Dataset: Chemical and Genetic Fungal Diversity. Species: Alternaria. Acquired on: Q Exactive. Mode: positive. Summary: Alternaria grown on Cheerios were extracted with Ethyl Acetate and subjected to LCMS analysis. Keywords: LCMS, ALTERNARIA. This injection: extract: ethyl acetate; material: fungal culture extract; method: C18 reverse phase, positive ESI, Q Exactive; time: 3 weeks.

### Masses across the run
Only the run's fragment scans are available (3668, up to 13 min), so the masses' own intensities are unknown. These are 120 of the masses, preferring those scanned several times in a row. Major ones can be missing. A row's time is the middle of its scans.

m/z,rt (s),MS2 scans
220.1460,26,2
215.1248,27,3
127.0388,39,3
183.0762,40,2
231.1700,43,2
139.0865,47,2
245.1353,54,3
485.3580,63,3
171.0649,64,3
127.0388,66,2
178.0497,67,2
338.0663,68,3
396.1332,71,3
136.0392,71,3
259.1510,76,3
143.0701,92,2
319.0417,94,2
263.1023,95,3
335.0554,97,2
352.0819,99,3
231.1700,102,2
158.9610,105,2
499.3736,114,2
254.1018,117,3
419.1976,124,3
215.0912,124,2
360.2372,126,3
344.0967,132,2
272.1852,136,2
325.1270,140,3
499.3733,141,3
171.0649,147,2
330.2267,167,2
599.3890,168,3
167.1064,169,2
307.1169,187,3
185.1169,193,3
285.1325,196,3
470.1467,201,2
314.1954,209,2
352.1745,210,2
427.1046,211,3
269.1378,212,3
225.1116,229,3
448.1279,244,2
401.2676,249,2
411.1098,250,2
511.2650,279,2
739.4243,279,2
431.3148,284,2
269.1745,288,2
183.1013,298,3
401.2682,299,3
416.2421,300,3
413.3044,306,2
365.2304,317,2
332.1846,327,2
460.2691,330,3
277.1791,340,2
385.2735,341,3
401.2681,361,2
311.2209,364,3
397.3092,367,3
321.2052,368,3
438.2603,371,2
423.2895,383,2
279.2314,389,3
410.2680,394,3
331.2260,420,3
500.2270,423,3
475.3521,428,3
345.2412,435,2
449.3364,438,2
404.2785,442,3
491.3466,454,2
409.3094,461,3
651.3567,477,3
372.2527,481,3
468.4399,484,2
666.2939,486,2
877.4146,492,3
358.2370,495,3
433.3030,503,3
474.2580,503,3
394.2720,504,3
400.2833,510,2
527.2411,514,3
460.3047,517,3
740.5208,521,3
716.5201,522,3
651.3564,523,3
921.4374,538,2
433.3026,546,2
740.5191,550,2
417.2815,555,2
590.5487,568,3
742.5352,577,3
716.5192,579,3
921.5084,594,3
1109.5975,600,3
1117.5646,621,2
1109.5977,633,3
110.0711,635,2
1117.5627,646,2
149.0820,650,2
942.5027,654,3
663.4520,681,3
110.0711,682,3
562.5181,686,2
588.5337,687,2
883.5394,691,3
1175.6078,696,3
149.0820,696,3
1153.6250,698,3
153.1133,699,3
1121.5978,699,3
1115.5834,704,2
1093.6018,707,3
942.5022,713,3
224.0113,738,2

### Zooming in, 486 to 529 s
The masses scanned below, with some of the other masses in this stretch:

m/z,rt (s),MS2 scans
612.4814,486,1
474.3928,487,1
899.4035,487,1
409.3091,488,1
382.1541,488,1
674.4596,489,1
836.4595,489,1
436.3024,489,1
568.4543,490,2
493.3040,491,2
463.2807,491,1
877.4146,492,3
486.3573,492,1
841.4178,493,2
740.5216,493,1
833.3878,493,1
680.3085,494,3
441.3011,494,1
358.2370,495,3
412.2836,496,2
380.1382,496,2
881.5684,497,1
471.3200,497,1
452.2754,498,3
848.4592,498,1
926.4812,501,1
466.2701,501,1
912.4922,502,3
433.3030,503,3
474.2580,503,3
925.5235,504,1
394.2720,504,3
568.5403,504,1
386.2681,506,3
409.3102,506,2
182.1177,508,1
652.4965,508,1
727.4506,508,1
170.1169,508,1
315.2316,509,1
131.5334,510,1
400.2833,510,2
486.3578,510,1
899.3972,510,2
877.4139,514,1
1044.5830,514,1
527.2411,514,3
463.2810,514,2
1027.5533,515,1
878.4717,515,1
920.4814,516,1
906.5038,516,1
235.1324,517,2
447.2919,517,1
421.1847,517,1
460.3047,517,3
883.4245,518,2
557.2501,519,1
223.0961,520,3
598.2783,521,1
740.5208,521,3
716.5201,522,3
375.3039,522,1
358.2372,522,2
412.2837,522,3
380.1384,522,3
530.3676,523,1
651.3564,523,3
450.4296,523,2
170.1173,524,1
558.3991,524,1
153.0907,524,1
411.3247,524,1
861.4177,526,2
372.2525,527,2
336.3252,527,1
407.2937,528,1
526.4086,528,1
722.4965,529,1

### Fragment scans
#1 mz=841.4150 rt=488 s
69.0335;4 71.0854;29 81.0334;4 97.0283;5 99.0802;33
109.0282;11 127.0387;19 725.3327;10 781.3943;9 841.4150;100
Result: Best ion formula, uncertain: C40H66NaO17+.
Assigned peaks:
- 69.0335 = C4H5O+
- 71.0854 = C5H11+
- 81.0334 = C5H5O+
- 97.0283 = C5H5O2+
- 99.0802 = C6H11O+
- 109.0282 = C6H5O2+
- 127.0387 = C6H7O3+
- 725.3327 = C34H54NaO15+ (loss of C6H12O2)
- 781.3943 = C38H62NaO15+ (loss of C2H4O2)
- 841.4150 = precursor

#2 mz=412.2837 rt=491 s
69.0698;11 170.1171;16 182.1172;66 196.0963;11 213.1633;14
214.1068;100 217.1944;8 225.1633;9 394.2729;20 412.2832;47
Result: Composition C26H38NO3+; not identified further. Class: Prenol lipids.
Assigned peaks:
- 69.0698 = C5H9+
- 170.1171 = C9H16NO2+
- 182.1172 = C10H16NO2+
- 196.0963 = C10H14NO3+
- 213.1633 = C16H21+ (loss of C10H17NO3)
- 217.1944 = C16H25+ (loss of C10H13NO3)
- 225.1633 = C17H21+ (loss of C9H17NO3)
- 394.2729 = C26H36NO2+ (loss of H2O)
- 412.2832 = precursor

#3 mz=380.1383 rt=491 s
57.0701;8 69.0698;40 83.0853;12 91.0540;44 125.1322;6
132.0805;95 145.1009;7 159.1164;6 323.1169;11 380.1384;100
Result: Likely Benzomalvin B, CN1C(=O)c2ccccc2-n2c(nc3ccccc3c2=O)C1=Cc1ccccc1 or a close isomer (C24H17N3O2, [M+H]+). Class: Pyrimidodiazepines.
Assigned peaks:
- 91.0540 = C7H7+
- 132.0805 = C9H10N+
- 323.1169 = C22H15N2O+ (loss of C2H3NO)
- 380.1384 = precursor
Candidates for C24H17N3O2 [M+H]+, with the chance of each:
- Benzomalvin B, CN1C(=O)c2ccccc2-n2c(nc3ccccc3c2=O)C1=Cc1ccccc1 (0.30)
- something else (0.70)

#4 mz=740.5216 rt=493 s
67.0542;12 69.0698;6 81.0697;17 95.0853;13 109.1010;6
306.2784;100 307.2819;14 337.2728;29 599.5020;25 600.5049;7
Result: Ion C41H75NO8P+, likely [M+H]+ of C41H74NO8P; structure open. Class: Glycerophospholipids.
Assigned peaks:
- 67.0542 = C5H7+
- 69.0698 = C5H9+
- 81.0697 = C6H9+
- 95.0853 = C7H11+
- 109.1010 = C8H13+
- 306.2784 = C20H36NO+
- 337.2728 = C21H37O3+
- 599.5020 = C39H67O4+ (loss of C2H8NO4P)

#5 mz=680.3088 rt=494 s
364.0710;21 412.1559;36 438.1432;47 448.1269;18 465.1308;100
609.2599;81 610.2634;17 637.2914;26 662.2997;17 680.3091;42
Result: Losses from the precursor: H2O to 662.2997.

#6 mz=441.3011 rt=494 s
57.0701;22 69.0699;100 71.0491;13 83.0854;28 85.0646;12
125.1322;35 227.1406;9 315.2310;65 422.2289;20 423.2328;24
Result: Ion C28H41O4+, likely [M+H]+ of C28H40O4; structure open.
Assigned peaks:
- 57.0701 = C4H9+
- 69.0699 = C5H9+
- 71.0491 = C4H7O+
- 83.0854 = C6H11+
- 85.0646 = C5H9O+
- 125.1322 = C9H17+
- 315.2310 = C21H31O2+ (loss of C7H10O2)
Candidates for C28H40O4 [M+H]+, with the chance of each:
- Jiangxienone, CC(C)C(C)C=CC(C)C1CCC2C(=CC(=O)OC3(C)CCC=CC3=O)C(=O)CCC21C (0.16)
- something else (0.84)

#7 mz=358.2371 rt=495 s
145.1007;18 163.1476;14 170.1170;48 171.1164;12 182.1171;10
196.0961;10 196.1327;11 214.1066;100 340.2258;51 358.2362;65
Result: Losses from the precursor: H2O to 340.2258. Low-mass fragments fit 171.1164 C13H15+, 170.1170 C9H16NO2+, 163.1476 C12H19+, 145.1007 C11H13+.

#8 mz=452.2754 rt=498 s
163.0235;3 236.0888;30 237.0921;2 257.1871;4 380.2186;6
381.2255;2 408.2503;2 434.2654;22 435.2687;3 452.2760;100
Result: Likely Antibiotic PF 1052, CCC(C)C1C(=O)C(=C(O)C2C3C(C)CC(C)CC3C=CC2C2(C)OC2C)C(=O)N1C or a close isomer (C26H39NO4, [M+Na]+). Class: Pyrrolidines.
Assigned peaks:
- 163.0235 = C6H6NNaO3+•
- 236.0888 = C10H15NNaO4+
- 257.1871 = C16H26NaO+ (loss of C10H13NO3)
- 380.2186 = C22H31NNaO3+ (loss of C4H8O)
- 408.2503 = C24H35NNaO3+ (loss of C2H4O)
- 434.2654 = C26H37NNaO3+ (loss of H2O)
- 452.2760 = precursor
Candidates for C26H39NO4 [M+Na]+, with the chance of each:
- Antibiotic PF 1052, CCC(C)C1C(=O)C(=C(O)C2C3C(C)CC(C)CC3C=CC2C2(C)OC2C)C(=O)N1C (0.34)
- C=C(C(C)O)C1C=CC2CC(C)CC(C)C2C1C(O)=C1C(=O)C(C(C)CC)N(C)C1=O (0.04)
- Trichobotrysin A, CCC(C)C1C(=O)C(=C(O)C2C3C(C)CCCC3C=C(C)C2C2(C)OC2C)C(=O)N1C (0.04)
- something else (0.58)

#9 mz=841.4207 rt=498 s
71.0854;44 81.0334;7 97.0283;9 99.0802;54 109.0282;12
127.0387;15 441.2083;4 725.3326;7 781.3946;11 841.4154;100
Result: Best ion formula, uncertain: C40H66NaO17+.
Assigned peaks:
- 71.0854 = C5H11+
- 81.0334 = C5H5O+
- 97.0283 = C5H5O2+
- 99.0802 = C6H11O+
- 109.0282 = C6H5O2+
- 127.0387 = C6H7O3+
- 441.2083 = C20H34NaO9+
- 725.3326 = C34H54NaO15+ (loss of C6H12O2)
- 781.3946 = C38H62NaO15+ (loss of C2H4O2)
- 841.4154 = precursor

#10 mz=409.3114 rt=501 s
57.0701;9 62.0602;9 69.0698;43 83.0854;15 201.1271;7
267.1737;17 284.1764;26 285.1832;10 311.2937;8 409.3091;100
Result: Best ion formula, uncertain: C28H41O2+.
Assigned peaks:
- 57.0701 = C4H9+
- 69.0698 = C5H9+
- 83.0854 = C6H11+
- 201.1271 = C14H17O+
- 267.1737 = C19H23O+ (loss of C9H18O)
- 284.1764 = C19H24O2+•
- 409.3091 = precursor

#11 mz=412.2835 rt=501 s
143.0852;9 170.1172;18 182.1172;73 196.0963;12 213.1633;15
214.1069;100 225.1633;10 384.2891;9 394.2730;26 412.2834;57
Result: Composition C26H38NO3+; not identified further. Class: Prenol lipids.
Assigned peaks:
- 143.0852 = C11H11+
- 170.1172 = C9H16NO2+
- 182.1172 = C10H16NO2+
- 196.0963 = C10H14NO3+
- 213.1633 = C16H21+ (loss of C10H17NO3)
- 225.1633 = C17H21+ (loss of C9H17NO3)
- 384.2891 = C25H38NO2+ (loss of CO)
- 394.2730 = C26H36NO2+ (loss of H2O)
- 412.2834 = precursor

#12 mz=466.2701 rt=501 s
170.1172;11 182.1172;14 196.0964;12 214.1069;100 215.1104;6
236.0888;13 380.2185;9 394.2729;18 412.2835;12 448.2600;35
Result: Losses from the precursor: H2O to 448.2600. Low-mass fragments fit 170.1172 C9H16NO2+.

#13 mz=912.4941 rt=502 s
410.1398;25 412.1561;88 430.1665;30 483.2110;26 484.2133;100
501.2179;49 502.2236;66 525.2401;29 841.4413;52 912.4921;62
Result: No confident match or formula.

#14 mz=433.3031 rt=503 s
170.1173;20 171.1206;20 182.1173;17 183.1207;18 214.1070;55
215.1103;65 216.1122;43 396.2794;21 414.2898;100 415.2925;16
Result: Low-mass fragments fit 170.1173 C9H16NO2+.

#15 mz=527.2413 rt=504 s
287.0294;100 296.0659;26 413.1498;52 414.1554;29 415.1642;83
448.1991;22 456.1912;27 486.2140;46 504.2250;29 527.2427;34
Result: Ranked ion formulas (unconfirmed): C25H39N2O8S+, score 0.33.

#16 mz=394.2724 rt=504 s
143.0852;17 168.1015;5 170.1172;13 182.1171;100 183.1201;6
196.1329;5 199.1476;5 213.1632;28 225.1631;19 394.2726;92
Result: Best ion formula, uncertain: C26H36NO2+.
Assigned peaks:
- 143.0852 = C11H11+
- 168.1015 = C9H14NO2+
- 170.1172 = C9H16NO2+
- 182.1171 = C10H16NO2+
- 196.1329 = C11H18NO2+ (loss of C15H18)
- 199.1476 = C15H19+ (loss of C11H17NO2)
- 213.1632 = C16H21+ (loss of C10H15NO2)
- 225.1631 = C17H21+ (loss of C9H15NO2)
- 394.2726 = precursor

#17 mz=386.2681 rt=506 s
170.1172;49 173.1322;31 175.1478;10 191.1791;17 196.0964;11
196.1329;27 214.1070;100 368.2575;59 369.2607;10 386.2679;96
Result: Ion C24H36NO3+, likely [M+H]+ of C24H35NO3; structure open.
Assigned peaks:
- 170.1172 = C9H16NO2+
- 173.1322 = C13H17+
- 175.1478 = C13H19+
- 191.1791 = C14H23+ (loss of C10H13NO3)
- 196.0964 = C10H14NO3+ (loss of C14H22)
- 196.1329 = C11H18NO2+ (loss of C13H18O)
- 368.2575 = C24H34NO2+ (loss of H2O)
- 386.2679 = precursor

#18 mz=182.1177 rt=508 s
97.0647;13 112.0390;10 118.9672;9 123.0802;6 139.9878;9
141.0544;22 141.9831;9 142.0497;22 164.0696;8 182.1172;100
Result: Composition C10H16NO2+; not identified further.
Assigned peaks:
- 97.0647 = C6H9O+ (loss of C4H7NO)
- 112.0390 = C5H6NO2+ (loss of C5H10)
- 123.0802 = C8H11O+ (loss of C2H5NO)
- 182.1172 = precursor

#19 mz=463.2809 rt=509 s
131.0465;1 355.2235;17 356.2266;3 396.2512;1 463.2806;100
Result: Ion C28H40NaO4+, likely [M+Na]+ of C28H40O4; structure open.
Assigned peaks:
- 131.0465 = C7H8NaO+
- 355.2235 = C21H32NaO3+ (loss of C7H8O)
- 463.2806 = precursor
Candidates for C28H40O4 [M+Na]+, with the chance of each:
- Jiangxienone, CC(C)C(C)C=CC(C)C1CCC2C(=CC(=O)OC3(C)CCC=CC3=O)C(=O)CCC21C (0.48)
- something else (0.52)

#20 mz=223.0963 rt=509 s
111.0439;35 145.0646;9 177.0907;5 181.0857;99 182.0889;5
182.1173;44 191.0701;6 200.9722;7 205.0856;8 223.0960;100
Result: Ion C12H15O4+, likely [M+H]+ of C12H14O4; structure open.
Assigned peaks:
- 111.0439 = C6H7O2+ (loss of C6H8O2)
- 145.0646 = C10H9O+ (loss of C2H6O3)
- 177.0907 = C11H13O2+ (loss of CH2O2)
- 181.0857 = C10H13O3+ (loss of C2H2O)
- 191.0701 = C11H11O3+ (loss of CH4O)
- 205.0856 = C12H13O3+ (loss of H2O)
- 223.0960 = precursor
Candidates for C12H14O4 [M+H]+, with the chance of each:
- Phomapyrone D, COc1cc(C(C)=CC(C)=O)oc(=O)c1C (0.12)
- COc1cc(=O)oc(C(C)=CC(C)=O)c1C (in silico) (0.04)
- Chenopodolan F, COC1=C(C)OC2OC(C)=CC(C(C)=O)=C12 (0.03)
- COc1cc(C=C(C)C(C)=O)oc(=O)c1C (in silico) (0.03)
- something else (0.78)

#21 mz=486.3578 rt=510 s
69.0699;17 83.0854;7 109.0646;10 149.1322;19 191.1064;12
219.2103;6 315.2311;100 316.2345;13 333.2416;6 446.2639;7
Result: Low-mass fragments fit 149.1322 C11H17+, 109.0646 C7H9O+, 83.0854 C6H11+, 69.0699 C5H9+. Ranked ion formulas (unconfirmed): C30H48NO4+, score 0.35.

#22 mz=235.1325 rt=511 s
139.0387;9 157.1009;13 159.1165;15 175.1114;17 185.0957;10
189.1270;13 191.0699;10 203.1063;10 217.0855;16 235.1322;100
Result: Ion C14H19O3+, likely [M+H]+ of C14H18O3; structure open. Class: Pyrans.
Assigned peaks:
- 139.0387 = C7H7O3+ (loss of C7H12)
- 157.1009 = C12H13+ (loss of C2H6O3)
- 159.1165 = C12H15+ (loss of C2H4O3)
- 175.1114 = C12H15O+ (loss of C2H4O2)
- 185.0957 = C13H13O+
- 189.1270 = C13H17O+ (loss of CH2O2)
- 191.0699 = C11H11O3+ (loss of C3H8)
- 203.1063 = C13H15O2+ (loss of CH4O)
- 235.1322 = precursor
Candidates for C14H18O3 [M+H]+, with the chance of each:
- Phomenin B, CC=C(C)C=C(C)c1cc(OC)c(C)c(=O)o1 (0.28)
- CC=C(C)C=C(C)c1oc(=O)cc(OC)c1C (0.14)
- CCC=C(C)C=Cc1cc(OC)c(C)c(=O)o1 (0.04)
- something else (0.54)

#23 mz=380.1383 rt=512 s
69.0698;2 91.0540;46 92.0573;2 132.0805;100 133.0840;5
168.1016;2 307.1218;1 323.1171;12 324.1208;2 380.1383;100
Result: Likely Benzomalvin B, CN1C(=O)c2ccccc2-n2c(nc3ccccc3c2=O)C1=Cc1ccccc1 (C24H17N3O2, [M+H]+). Class: Pyrimidodiazepines.
Assigned peaks:
- 91.0540 = C7H7+ benzyl/tropylium
- 132.0805 = C9H10N+
- 323.1171 = C22H15N2O+ (loss of C2H3NO)
- 380.1383 = precursor
Candidates for C24H17N3O2 [M+H]+, with the chance of each:
- Benzomalvin B, CN1C(=O)c2ccccc2-n2c(nc3ccccc3c2=O)C1=Cc1ccccc1 (0.73)
- something else (0.27)

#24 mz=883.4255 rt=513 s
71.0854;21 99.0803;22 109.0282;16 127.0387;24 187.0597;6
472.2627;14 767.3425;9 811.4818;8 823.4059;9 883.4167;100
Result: Losses from the precursor: C2H4O2 to 823.4059. Low-mass fragments fit 127.0387 C6H7O3+, 109.0282 C6H5O2+, 99.0803 C6H11O+, 71.0854 C5H11+.

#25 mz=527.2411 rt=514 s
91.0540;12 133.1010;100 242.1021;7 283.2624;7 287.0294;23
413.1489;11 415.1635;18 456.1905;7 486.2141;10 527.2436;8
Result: Low-mass fragments fit 133.1010 C10H13+, 91.0540 C7H7+.

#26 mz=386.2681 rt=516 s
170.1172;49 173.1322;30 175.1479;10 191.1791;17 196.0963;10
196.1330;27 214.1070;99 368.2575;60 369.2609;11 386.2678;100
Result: Ion C24H36NO3+, likely [M+H]+ of C24H35NO3; structure open.
Assigned peaks:
- 170.1172 = C9H16NO2+
- 173.1322 = C13H17+
- 175.1479 = C13H19+
- 191.1791 = C14H23+ (loss of C10H13NO3)
- 196.0963 = C10H14NO3+ (loss of C14H22)
- 196.1330 = C11H18NO2+ (loss of C13H18O)
- 368.2575 = C24H34NO2+ (loss of H2O)
- 386.2678 = precursor

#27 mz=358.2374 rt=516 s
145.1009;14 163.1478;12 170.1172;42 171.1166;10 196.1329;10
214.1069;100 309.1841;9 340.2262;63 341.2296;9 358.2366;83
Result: Losses from the precursor: H2O to 340.2262. Low-mass fragments fit 171.1166 C13H15+, 170.1172 C9H16NO2+, 163.1478 C12H19+, 145.1009 C11H13+.

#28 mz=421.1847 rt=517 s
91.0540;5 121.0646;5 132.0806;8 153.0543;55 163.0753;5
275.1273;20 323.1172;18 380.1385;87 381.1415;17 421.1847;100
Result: Ion C22H29O8+, likely [M+H]+ of C22H28O8; structure open.

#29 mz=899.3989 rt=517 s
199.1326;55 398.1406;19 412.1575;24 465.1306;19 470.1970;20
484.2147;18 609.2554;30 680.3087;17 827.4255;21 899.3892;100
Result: Unknown.

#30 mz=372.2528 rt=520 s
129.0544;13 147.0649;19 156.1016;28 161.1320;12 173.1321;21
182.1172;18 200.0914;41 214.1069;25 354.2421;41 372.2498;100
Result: Losses from the precursor: H2O to 354.2421. Low-mass fragments fit 173.1321 C13H17+, 161.1320 C12H17+, 156.1016 C8H14NO2+, 147.0649 C6H11O4+, 129.0544 C6H9O3+.

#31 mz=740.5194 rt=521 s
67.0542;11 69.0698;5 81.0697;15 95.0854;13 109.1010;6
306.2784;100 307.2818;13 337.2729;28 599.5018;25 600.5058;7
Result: Ion C41H75NO8P+, likely [M+H]+ of C41H74NO8P; structure open. Class: Glycerophospholipids.
Assigned peaks:
- 67.0542 = C5H7+
- 69.0698 = C5H9+
- 81.0697 = C6H9+
- 95.0854 = C7H11+
- 109.1010 = C8H13+
- 306.2784 = C20H36NO+
- 337.2729 = C21H37O3+
- 599.5018 = C39H67O4+ (loss of C2H8NO4P)

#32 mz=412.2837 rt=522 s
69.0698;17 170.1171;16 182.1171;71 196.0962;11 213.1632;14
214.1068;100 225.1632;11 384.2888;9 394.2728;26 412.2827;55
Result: Composition C26H38NO3+; not identified further. Class: Prenol lipids.
Assigned peaks:
- 69.0698 = C5H9+
- 170.1171 = C9H16NO2+
- 182.1171 = C10H16NO2+
- 196.0962 = C10H14NO3+
- 213.1632 = C16H21+ (loss of C10H17NO3)
- 225.1632 = C17H21+ (loss of C9H17NO3)
- 384.2888 = C25H38NO2+ (loss of CO)
- 394.2728 = C26H36NO2+ (loss of H2O)
- 412.2827 = precursor

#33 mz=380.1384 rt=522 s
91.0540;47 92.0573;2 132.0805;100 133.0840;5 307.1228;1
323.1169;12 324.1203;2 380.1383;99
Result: Likely Benzomalvin B, CN1C(=O)c2ccccc2-n2c(nc3ccccc3c2=O)C1=Cc1ccccc1 (C24H17N3O2, [M+H]+). Class: Pyrimidodiazepines.
Assigned peaks:
- 91.0540 = C7H7+ benzyl/tropylium
- 132.0805 = C9H10N+
- 323.1169 = C22H15N2O+ (loss of C2H3NO)
- 380.1383 = precursor
Candidates for C24H17N3O2 [M+H]+, with the chance of each:
- Benzomalvin B, CN1C(=O)c2ccccc2-n2c(nc3ccccc3c2=O)C1=Cc1ccccc1 (0.73)
- something else (0.27)

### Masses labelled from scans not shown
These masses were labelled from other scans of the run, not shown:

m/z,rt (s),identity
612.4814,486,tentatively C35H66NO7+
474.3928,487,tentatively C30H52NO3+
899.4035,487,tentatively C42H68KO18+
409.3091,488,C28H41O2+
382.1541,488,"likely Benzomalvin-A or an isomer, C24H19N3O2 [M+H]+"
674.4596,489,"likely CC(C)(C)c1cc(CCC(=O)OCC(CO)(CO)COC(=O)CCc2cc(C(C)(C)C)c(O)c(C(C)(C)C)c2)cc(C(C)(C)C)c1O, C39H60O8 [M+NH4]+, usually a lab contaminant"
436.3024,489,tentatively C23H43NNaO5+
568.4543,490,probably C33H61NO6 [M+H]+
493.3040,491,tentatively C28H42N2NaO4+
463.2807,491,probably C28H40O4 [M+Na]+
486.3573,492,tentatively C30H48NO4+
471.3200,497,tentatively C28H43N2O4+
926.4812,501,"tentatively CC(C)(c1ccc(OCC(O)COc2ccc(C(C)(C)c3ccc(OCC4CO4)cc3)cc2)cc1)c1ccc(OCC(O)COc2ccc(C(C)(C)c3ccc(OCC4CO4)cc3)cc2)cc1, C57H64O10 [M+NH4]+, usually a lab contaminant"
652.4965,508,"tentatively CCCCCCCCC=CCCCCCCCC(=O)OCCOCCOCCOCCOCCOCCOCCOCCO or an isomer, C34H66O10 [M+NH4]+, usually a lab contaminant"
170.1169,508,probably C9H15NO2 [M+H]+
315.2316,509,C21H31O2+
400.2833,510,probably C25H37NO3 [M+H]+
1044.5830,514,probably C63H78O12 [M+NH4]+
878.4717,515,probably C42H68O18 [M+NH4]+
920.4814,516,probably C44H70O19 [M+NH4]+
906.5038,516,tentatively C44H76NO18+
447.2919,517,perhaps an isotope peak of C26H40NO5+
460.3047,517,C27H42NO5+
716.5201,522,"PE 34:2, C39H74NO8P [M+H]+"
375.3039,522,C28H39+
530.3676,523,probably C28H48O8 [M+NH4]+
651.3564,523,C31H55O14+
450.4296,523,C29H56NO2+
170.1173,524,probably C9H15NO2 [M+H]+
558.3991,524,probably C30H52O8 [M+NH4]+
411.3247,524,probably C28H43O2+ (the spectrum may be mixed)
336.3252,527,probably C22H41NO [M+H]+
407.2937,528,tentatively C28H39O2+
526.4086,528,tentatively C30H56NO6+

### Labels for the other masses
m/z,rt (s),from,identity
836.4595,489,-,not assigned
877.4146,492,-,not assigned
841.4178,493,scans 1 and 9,tentatively C40H66NaO17+
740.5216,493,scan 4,probably C41H74NO8P [M+H]+
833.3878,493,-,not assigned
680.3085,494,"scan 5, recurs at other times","not assigned (perhaps background, or a peak's tail)"
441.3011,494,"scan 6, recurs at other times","probably C28H40O4 [M+H]+ (perhaps background, or a peak's tail)"
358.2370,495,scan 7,not assigned
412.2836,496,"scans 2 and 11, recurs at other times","C26H38NO3+ (perhaps background, or a peak's tail)"
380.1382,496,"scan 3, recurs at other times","likely Benzomalvin B or an isomer, C24H17N3O2 [M+H]+ (perhaps background, or a peak's tail)"
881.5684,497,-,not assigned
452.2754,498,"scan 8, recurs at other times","likely Antibiotic PF 1052 or an isomer, C26H39NO4 [M+Na]+ (perhaps background, or a peak's tail)"
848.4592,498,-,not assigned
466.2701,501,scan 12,not assigned
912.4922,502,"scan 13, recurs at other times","not assigned (perhaps background, or a peak's tail)"
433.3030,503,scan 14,not assigned
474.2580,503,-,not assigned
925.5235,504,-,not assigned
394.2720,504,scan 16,tentatively C26H36NO2+
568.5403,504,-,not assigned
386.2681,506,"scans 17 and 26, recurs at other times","probably C24H35NO3 [M+H]+ (perhaps background, or a peak's tail)"
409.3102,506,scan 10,tentatively C28H41O2+
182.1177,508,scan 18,C10H16NO2+
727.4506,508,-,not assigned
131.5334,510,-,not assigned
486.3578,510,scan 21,not assigned
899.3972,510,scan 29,not assigned
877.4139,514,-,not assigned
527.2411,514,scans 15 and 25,not assigned
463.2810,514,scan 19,probably C28H40O4 [M+Na]+
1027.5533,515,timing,probably [M+H]+ of the molecule that gives 1044.5830 (C63H78O12)
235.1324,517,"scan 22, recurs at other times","probably C14H18O3 [M+H]+ (perhaps background, or a peak's tail)"
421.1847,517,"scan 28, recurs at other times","probably C22H28O8 [M+H]+ (perhaps background, or a peak's tail)"
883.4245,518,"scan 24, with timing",probably [M+Na]+ of the molecule that gives 878.4717 (C42H68O18)
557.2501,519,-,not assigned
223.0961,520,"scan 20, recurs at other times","probably C12H14O4 [M+H]+ (perhaps background, or a peak's tail)"
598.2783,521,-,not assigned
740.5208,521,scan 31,probably C41H74NO8P [M+H]+
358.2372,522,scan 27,not assigned
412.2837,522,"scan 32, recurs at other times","C26H38NO3+ (perhaps background, or a peak's tail)"
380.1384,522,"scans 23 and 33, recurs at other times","likely Benzomalvin B, C24H17N3O2 [M+H]+ (perhaps background, or a peak's tail)"
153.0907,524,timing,probably [M+H-NH3]+ of the molecule that gives 170.1173 (C9H15NO2)
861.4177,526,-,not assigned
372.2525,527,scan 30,not assigned
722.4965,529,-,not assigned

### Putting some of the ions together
- At 514 s, 2 masses probably come from one molecule, C63H78O12: 1044.5830 [M+NH4]+ and 1027.5533 [M+H]+.
- At 515 s, 2 masses probably come from one molecule, C42H68O18: 878.4717 [M+NH4]+ and 883.4245 [M+Na]+.
- At 524 s, 2 masses probably come from one molecule, C9H15NO2: 170.1173 [M+H]+ and 153.0907 [M+H-NH3]+.